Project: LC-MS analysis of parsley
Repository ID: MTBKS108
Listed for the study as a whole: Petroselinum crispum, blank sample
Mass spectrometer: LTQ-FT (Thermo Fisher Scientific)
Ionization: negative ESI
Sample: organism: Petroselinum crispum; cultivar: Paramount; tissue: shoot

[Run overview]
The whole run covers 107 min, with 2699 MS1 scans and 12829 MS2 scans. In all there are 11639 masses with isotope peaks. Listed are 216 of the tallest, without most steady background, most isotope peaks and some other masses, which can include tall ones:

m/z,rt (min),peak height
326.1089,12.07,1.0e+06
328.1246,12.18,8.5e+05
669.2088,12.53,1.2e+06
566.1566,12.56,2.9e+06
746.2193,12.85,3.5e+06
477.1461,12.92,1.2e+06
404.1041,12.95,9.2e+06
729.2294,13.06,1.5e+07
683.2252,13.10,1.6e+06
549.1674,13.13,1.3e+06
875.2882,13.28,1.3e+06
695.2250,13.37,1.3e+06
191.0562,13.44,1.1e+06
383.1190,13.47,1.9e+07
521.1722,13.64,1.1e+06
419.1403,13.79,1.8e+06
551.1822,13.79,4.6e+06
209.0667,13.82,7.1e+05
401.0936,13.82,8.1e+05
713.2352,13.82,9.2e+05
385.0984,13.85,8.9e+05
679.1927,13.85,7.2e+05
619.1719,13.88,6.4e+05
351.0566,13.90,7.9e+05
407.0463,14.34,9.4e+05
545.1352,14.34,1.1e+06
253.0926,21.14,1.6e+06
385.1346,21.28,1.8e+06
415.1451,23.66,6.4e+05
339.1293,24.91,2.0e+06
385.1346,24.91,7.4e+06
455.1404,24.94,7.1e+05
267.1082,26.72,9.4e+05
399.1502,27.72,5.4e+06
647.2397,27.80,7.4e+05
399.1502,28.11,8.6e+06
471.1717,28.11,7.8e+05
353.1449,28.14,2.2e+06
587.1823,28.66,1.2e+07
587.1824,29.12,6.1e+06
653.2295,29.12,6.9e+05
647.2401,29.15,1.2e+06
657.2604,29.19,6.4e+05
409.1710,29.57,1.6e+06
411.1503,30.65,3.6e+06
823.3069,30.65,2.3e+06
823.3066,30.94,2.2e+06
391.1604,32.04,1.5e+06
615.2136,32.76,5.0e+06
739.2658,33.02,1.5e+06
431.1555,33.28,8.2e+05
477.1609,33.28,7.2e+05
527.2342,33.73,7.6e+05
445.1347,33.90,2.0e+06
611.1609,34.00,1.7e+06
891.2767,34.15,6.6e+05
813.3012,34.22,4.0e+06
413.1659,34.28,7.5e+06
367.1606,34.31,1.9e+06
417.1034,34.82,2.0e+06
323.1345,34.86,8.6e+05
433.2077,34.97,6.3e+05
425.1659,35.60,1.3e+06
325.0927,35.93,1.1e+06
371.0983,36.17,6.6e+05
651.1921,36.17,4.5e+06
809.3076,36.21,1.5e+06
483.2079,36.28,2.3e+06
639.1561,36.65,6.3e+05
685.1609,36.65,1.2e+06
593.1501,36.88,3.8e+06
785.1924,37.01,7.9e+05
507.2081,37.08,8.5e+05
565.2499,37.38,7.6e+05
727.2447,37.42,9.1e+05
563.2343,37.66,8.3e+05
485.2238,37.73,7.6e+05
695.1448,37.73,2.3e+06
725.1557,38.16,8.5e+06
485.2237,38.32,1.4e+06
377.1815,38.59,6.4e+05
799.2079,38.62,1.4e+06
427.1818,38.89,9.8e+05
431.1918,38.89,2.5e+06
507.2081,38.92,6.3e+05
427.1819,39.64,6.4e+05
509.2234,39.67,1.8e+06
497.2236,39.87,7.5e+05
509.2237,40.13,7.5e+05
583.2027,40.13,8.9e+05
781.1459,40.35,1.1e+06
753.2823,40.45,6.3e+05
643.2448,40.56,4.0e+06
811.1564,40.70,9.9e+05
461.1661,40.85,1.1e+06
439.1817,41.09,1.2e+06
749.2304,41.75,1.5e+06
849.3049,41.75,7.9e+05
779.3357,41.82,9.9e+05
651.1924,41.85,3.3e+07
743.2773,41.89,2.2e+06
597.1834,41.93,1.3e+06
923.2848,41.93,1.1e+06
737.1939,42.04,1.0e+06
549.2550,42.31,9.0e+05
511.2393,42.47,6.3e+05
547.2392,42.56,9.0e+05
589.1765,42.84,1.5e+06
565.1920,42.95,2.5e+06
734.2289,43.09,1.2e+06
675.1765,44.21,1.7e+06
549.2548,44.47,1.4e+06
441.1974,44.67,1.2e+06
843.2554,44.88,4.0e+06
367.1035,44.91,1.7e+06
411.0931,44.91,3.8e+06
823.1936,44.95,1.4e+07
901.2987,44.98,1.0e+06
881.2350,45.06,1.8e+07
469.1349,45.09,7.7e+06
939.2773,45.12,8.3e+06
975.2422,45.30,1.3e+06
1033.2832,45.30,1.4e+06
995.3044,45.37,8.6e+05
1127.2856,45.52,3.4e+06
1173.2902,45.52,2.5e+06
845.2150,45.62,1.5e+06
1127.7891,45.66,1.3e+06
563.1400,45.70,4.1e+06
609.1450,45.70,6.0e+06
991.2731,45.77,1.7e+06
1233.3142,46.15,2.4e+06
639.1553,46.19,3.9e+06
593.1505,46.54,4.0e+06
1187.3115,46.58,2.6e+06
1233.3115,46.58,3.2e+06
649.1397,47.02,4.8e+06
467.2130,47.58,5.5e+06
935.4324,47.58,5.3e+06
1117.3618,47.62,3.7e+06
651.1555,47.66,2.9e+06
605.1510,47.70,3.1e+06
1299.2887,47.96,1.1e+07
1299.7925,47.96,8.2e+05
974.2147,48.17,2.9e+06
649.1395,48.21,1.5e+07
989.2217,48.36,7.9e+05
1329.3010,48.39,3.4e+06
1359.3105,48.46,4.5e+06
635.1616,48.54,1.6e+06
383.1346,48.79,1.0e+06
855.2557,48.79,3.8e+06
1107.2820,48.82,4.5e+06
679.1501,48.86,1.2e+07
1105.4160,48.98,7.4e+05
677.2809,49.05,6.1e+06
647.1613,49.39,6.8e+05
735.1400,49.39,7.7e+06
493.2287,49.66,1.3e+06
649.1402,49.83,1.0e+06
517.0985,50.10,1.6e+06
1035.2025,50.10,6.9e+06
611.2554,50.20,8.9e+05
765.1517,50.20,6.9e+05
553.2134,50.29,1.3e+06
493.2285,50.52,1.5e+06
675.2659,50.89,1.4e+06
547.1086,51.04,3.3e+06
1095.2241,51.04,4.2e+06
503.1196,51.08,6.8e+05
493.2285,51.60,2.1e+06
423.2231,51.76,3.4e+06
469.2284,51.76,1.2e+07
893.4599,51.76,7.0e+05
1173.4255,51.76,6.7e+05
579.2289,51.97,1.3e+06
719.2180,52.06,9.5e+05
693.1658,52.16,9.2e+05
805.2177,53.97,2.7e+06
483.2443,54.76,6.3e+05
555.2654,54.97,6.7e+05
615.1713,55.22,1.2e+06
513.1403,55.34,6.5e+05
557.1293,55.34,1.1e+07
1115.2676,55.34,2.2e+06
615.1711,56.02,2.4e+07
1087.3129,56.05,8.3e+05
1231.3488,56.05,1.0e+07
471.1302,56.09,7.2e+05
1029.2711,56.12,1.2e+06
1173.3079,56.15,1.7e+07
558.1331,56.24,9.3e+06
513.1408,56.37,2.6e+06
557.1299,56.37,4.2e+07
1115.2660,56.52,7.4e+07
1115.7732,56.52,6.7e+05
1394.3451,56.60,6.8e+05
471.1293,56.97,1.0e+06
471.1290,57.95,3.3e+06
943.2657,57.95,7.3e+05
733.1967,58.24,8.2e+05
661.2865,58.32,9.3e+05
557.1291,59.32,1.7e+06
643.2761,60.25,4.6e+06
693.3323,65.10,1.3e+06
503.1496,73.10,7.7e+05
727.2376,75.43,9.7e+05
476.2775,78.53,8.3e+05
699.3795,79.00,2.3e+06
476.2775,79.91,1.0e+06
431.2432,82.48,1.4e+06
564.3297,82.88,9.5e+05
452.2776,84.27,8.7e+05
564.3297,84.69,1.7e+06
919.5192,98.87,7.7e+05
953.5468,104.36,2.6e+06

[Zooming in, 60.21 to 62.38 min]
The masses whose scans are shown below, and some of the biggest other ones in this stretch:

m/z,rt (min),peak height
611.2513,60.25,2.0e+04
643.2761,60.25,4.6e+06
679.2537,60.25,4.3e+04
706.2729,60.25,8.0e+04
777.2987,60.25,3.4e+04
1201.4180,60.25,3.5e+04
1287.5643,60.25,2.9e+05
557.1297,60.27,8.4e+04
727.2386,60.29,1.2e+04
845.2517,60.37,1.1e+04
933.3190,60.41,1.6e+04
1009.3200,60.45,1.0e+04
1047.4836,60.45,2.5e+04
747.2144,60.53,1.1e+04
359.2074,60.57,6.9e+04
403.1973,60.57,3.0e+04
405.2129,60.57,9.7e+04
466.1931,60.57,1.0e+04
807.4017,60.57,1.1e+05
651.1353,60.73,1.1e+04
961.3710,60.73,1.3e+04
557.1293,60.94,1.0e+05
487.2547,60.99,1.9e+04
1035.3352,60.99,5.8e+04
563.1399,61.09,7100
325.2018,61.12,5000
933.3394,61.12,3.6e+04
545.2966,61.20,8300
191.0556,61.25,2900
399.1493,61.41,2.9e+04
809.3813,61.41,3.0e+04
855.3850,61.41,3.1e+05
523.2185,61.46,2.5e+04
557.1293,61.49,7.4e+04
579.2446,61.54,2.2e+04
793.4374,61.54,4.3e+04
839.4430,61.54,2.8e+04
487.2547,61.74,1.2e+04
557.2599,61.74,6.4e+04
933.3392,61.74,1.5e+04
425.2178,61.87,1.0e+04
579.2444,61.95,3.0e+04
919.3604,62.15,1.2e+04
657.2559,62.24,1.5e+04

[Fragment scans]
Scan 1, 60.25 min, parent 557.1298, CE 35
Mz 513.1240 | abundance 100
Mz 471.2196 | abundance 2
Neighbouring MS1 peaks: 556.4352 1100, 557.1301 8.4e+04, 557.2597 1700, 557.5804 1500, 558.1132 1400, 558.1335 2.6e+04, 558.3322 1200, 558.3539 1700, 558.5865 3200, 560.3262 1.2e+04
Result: Best ion formula, uncertain: C27H25O13-. This scan alone may not settle the call. Much of the strong signal is not assigned to this ion.

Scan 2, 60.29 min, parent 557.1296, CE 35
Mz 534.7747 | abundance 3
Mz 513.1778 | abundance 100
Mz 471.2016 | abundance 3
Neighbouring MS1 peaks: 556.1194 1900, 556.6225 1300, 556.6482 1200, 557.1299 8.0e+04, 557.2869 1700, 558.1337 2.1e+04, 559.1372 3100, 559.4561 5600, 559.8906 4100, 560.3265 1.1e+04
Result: Best ion formula, uncertain: C27H25O13-. This scan alone may not settle the call. Much of the strong signal is not assigned to this ion.

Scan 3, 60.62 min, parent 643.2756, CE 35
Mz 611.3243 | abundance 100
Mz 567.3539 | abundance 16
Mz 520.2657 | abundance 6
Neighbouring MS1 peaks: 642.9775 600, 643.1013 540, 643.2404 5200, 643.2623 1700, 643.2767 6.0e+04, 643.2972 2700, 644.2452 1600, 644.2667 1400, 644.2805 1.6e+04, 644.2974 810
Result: Best ion formula, uncertain: C35H39N4O8-. This scan alone may not settle the call. Much of the strong signal is not assigned to this ion.

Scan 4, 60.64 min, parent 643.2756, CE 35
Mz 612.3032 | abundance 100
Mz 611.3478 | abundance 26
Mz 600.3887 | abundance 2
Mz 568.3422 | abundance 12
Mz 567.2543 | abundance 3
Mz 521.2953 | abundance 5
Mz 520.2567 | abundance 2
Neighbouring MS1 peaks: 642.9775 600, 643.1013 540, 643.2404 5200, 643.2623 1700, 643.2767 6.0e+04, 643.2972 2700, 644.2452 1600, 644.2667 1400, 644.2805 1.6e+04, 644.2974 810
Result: Best ion formula, uncertain: C35H39N4O8-. This scan alone may not settle the call. Much of the strong signal is not assigned to this ion.

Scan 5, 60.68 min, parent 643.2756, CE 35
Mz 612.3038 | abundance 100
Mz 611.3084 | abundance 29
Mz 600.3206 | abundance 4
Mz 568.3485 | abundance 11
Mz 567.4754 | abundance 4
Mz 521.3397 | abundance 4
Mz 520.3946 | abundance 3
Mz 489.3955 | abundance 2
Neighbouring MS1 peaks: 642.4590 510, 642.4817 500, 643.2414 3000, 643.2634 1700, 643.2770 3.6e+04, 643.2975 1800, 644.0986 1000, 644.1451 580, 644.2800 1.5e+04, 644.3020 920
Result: Best ion formula, uncertain: C35H39N4O8-. This scan alone may not settle the call. Much of the strong signal is not assigned to this ion.

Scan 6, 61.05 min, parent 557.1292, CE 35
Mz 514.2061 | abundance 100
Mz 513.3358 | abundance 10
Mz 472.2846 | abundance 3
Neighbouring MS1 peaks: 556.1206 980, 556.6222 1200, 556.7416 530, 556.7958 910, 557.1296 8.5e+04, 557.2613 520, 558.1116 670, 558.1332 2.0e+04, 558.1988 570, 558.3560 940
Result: Best ion formula, uncertain: C27H25O13-. This scan alone may not settle the call. Much of the strong signal is not assigned to this ion.

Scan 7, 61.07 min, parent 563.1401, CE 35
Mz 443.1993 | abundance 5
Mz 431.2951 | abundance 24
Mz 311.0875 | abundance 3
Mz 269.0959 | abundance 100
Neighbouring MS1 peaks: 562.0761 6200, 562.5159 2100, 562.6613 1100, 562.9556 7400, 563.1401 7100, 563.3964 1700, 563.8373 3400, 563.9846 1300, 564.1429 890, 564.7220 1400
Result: Best ion formula, uncertain: C26H27O14-. This scan alone may not settle the call. The spectrum may be mixed.

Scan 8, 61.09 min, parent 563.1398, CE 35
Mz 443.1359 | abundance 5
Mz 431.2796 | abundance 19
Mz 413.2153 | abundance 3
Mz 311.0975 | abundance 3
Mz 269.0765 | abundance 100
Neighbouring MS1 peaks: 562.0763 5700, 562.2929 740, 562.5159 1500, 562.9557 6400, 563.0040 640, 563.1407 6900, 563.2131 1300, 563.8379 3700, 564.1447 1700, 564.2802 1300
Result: Composition C26H27O14-; not identified further. Much of the strong signal is not assigned to this ion. The spectrum may be mixed.

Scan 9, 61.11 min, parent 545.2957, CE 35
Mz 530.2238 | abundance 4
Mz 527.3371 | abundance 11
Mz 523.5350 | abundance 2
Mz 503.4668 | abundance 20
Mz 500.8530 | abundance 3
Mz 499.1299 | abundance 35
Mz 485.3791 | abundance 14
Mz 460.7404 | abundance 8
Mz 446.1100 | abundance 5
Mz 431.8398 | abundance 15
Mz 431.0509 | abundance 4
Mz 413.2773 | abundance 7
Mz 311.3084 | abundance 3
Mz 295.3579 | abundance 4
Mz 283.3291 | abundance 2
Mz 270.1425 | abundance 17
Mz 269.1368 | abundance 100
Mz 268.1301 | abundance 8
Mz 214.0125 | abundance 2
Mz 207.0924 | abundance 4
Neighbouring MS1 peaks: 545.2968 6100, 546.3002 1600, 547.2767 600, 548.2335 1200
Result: Best ion formula, uncertain: C27H45O11-.

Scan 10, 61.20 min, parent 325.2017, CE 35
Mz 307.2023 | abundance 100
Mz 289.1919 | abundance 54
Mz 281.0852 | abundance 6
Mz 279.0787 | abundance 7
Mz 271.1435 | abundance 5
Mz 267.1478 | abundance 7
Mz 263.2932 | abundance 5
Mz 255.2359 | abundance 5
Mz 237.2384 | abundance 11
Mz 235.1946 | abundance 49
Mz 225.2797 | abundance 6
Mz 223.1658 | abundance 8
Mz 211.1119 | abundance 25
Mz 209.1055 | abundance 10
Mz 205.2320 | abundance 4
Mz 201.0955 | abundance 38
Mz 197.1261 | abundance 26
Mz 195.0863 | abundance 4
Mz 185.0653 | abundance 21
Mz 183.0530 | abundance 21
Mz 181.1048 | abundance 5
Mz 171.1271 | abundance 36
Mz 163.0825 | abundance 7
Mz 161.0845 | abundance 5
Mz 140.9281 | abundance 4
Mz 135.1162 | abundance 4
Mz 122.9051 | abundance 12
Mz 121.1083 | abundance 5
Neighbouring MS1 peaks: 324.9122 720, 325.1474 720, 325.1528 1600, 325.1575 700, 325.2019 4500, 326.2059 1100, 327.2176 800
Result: Best ion formula, uncertain: C18H29O5-. Much of the strong signal is not assigned to this ion.

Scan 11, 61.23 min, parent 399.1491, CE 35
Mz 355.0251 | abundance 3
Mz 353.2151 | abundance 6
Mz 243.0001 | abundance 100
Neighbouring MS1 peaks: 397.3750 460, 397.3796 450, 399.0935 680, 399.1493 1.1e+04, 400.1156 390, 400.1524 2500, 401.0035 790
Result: Formula candidates: C20H23N4O3S-, score 0.12. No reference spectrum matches.

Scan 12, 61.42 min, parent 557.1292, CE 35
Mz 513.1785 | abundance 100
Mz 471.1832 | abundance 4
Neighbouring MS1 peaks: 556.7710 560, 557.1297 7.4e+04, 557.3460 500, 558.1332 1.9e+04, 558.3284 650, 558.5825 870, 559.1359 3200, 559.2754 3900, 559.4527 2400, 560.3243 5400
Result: Best ion formula, uncertain: C27H25O13-. This scan alone may not settle the call. Much of the strong signal is not assigned to this ion.

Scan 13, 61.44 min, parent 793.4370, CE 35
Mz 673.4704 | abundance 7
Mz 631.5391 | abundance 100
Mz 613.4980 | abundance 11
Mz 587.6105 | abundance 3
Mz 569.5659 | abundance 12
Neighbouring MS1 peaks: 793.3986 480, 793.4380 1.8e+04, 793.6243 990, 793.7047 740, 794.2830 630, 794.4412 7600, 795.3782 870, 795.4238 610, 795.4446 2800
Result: Best ion formula, uncertain: C42H65O14-. Much of the strong signal is not assigned to this ion.

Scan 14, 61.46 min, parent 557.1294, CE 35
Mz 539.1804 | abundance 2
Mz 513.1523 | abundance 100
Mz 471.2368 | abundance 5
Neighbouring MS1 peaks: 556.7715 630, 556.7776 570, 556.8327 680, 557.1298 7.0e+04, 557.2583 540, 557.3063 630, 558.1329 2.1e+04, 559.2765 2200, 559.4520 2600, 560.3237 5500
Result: Best ion formula, uncertain: C27H25O13-. This scan alone may not settle the call. Much of the strong signal is not assigned to this ion.

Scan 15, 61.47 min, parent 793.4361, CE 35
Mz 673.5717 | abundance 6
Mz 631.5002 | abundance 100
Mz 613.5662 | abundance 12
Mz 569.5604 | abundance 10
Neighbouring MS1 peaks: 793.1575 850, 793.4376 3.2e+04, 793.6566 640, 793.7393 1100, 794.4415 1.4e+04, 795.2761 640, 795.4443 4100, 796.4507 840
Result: Best ion formula, uncertain: C42H65O14-. This ion alone may not settle the call. Much of the strong signal is not assigned to this ion.

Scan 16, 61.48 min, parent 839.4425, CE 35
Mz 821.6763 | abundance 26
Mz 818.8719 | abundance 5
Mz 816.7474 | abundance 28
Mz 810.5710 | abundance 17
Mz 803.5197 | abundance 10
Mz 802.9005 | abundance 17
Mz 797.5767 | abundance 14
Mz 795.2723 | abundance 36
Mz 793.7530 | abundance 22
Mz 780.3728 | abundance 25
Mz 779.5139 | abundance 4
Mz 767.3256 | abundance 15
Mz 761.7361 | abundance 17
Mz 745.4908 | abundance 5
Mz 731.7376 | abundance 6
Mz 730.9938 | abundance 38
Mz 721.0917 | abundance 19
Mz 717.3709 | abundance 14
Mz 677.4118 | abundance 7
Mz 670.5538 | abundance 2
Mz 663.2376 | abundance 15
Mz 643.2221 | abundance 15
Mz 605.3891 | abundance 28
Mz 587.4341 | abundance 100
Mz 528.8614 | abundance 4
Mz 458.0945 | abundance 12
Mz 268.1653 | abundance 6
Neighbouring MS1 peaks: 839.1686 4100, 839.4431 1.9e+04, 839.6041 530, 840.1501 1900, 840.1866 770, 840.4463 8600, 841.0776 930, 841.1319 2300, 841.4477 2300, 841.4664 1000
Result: Best ion formula, uncertain: C43H67O16-. Much of the strong signal is not assigned to this ion.

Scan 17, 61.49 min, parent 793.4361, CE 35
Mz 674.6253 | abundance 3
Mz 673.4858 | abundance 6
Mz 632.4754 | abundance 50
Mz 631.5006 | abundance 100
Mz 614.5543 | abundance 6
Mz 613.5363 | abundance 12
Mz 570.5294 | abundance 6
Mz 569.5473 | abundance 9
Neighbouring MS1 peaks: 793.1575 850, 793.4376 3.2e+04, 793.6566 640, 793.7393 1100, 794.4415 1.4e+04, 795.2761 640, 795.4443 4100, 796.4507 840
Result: Best ion formula, uncertain: C42H65O14-. This ion alone may not settle the call. Much of the strong signal is not assigned to this ion.

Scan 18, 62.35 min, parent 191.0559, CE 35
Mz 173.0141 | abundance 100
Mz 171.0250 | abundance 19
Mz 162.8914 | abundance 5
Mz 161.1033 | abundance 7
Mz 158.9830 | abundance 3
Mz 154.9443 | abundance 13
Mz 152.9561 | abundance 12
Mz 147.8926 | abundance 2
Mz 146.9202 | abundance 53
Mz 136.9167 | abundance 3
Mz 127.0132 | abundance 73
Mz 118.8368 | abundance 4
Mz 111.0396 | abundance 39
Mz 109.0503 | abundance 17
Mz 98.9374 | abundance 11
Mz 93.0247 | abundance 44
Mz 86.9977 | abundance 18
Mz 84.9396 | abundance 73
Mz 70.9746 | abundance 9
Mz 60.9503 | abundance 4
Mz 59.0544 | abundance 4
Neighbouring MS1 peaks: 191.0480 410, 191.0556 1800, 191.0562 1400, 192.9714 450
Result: Best ion formula, uncertain: C7H11O6-. Much of the strong signal is not assigned to this ion.

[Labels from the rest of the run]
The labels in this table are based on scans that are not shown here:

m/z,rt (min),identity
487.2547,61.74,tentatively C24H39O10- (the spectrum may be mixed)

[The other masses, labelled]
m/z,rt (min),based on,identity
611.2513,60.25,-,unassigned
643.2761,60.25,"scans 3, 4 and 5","tentatively C35H39N4O8- (the spectrum may be mixed), which with 679.2537, 706.2729 and 1287.5643 fits [M-H]- of C35H40N4O8"
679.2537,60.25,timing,probably [M+Cl]- of the molecule that gives 643.2761 (tentatively C35H40N4O8)
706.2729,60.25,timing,probably [M+NO3]- of the molecule that gives 643.2761 (tentatively C35H40N4O8)
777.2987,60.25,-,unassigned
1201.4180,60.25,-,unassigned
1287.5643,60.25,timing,probably [2M-H]- of the molecule that gives 643.2761 (tentatively C35H40N4O8)
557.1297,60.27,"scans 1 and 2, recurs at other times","tentatively C27H25O13- (the spectrum may be mixed) (perhaps background, or a peak's tail)"
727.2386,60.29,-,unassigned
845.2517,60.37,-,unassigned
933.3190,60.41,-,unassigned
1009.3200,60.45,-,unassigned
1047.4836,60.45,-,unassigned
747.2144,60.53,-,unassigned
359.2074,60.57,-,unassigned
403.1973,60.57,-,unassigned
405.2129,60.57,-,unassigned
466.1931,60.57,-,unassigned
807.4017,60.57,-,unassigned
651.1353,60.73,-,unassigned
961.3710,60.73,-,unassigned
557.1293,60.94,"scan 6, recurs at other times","tentatively C27H25O13- (the spectrum may be mixed) (perhaps background, or a peak's tail)"
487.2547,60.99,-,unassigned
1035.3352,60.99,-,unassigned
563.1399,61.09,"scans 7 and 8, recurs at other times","tentatively C26H27O14- (the spectrum may be mixed) (perhaps background, or a peak's tail)"
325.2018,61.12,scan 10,tentatively C18H29O5- (the spectrum may be mixed)
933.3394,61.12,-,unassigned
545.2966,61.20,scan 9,tentatively C27H45O11-
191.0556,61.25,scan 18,tentatively C7H11O6- (the spectrum may be mixed)
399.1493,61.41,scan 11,unassigned
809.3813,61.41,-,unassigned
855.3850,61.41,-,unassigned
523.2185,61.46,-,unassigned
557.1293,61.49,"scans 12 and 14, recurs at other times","tentatively C27H25O13- (the spectrum may be mixed) (perhaps background, or a peak's tail)"
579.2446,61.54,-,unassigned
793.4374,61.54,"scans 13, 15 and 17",tentatively C42H65O14- (the spectrum may be mixed)
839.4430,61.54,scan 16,tentatively C43H67O16- (the spectrum may be mixed)
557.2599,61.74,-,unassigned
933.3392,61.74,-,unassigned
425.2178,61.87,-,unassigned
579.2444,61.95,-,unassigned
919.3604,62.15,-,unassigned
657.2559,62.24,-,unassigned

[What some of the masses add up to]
- At 60.25 min, 4 masses probably come from one molecule, C35H40N4O8: 643.2761 [M-H]-, 679.2537 [M+Cl]-, 706.2729 [M+NO3]- and 1287.5643 [2M-H]-.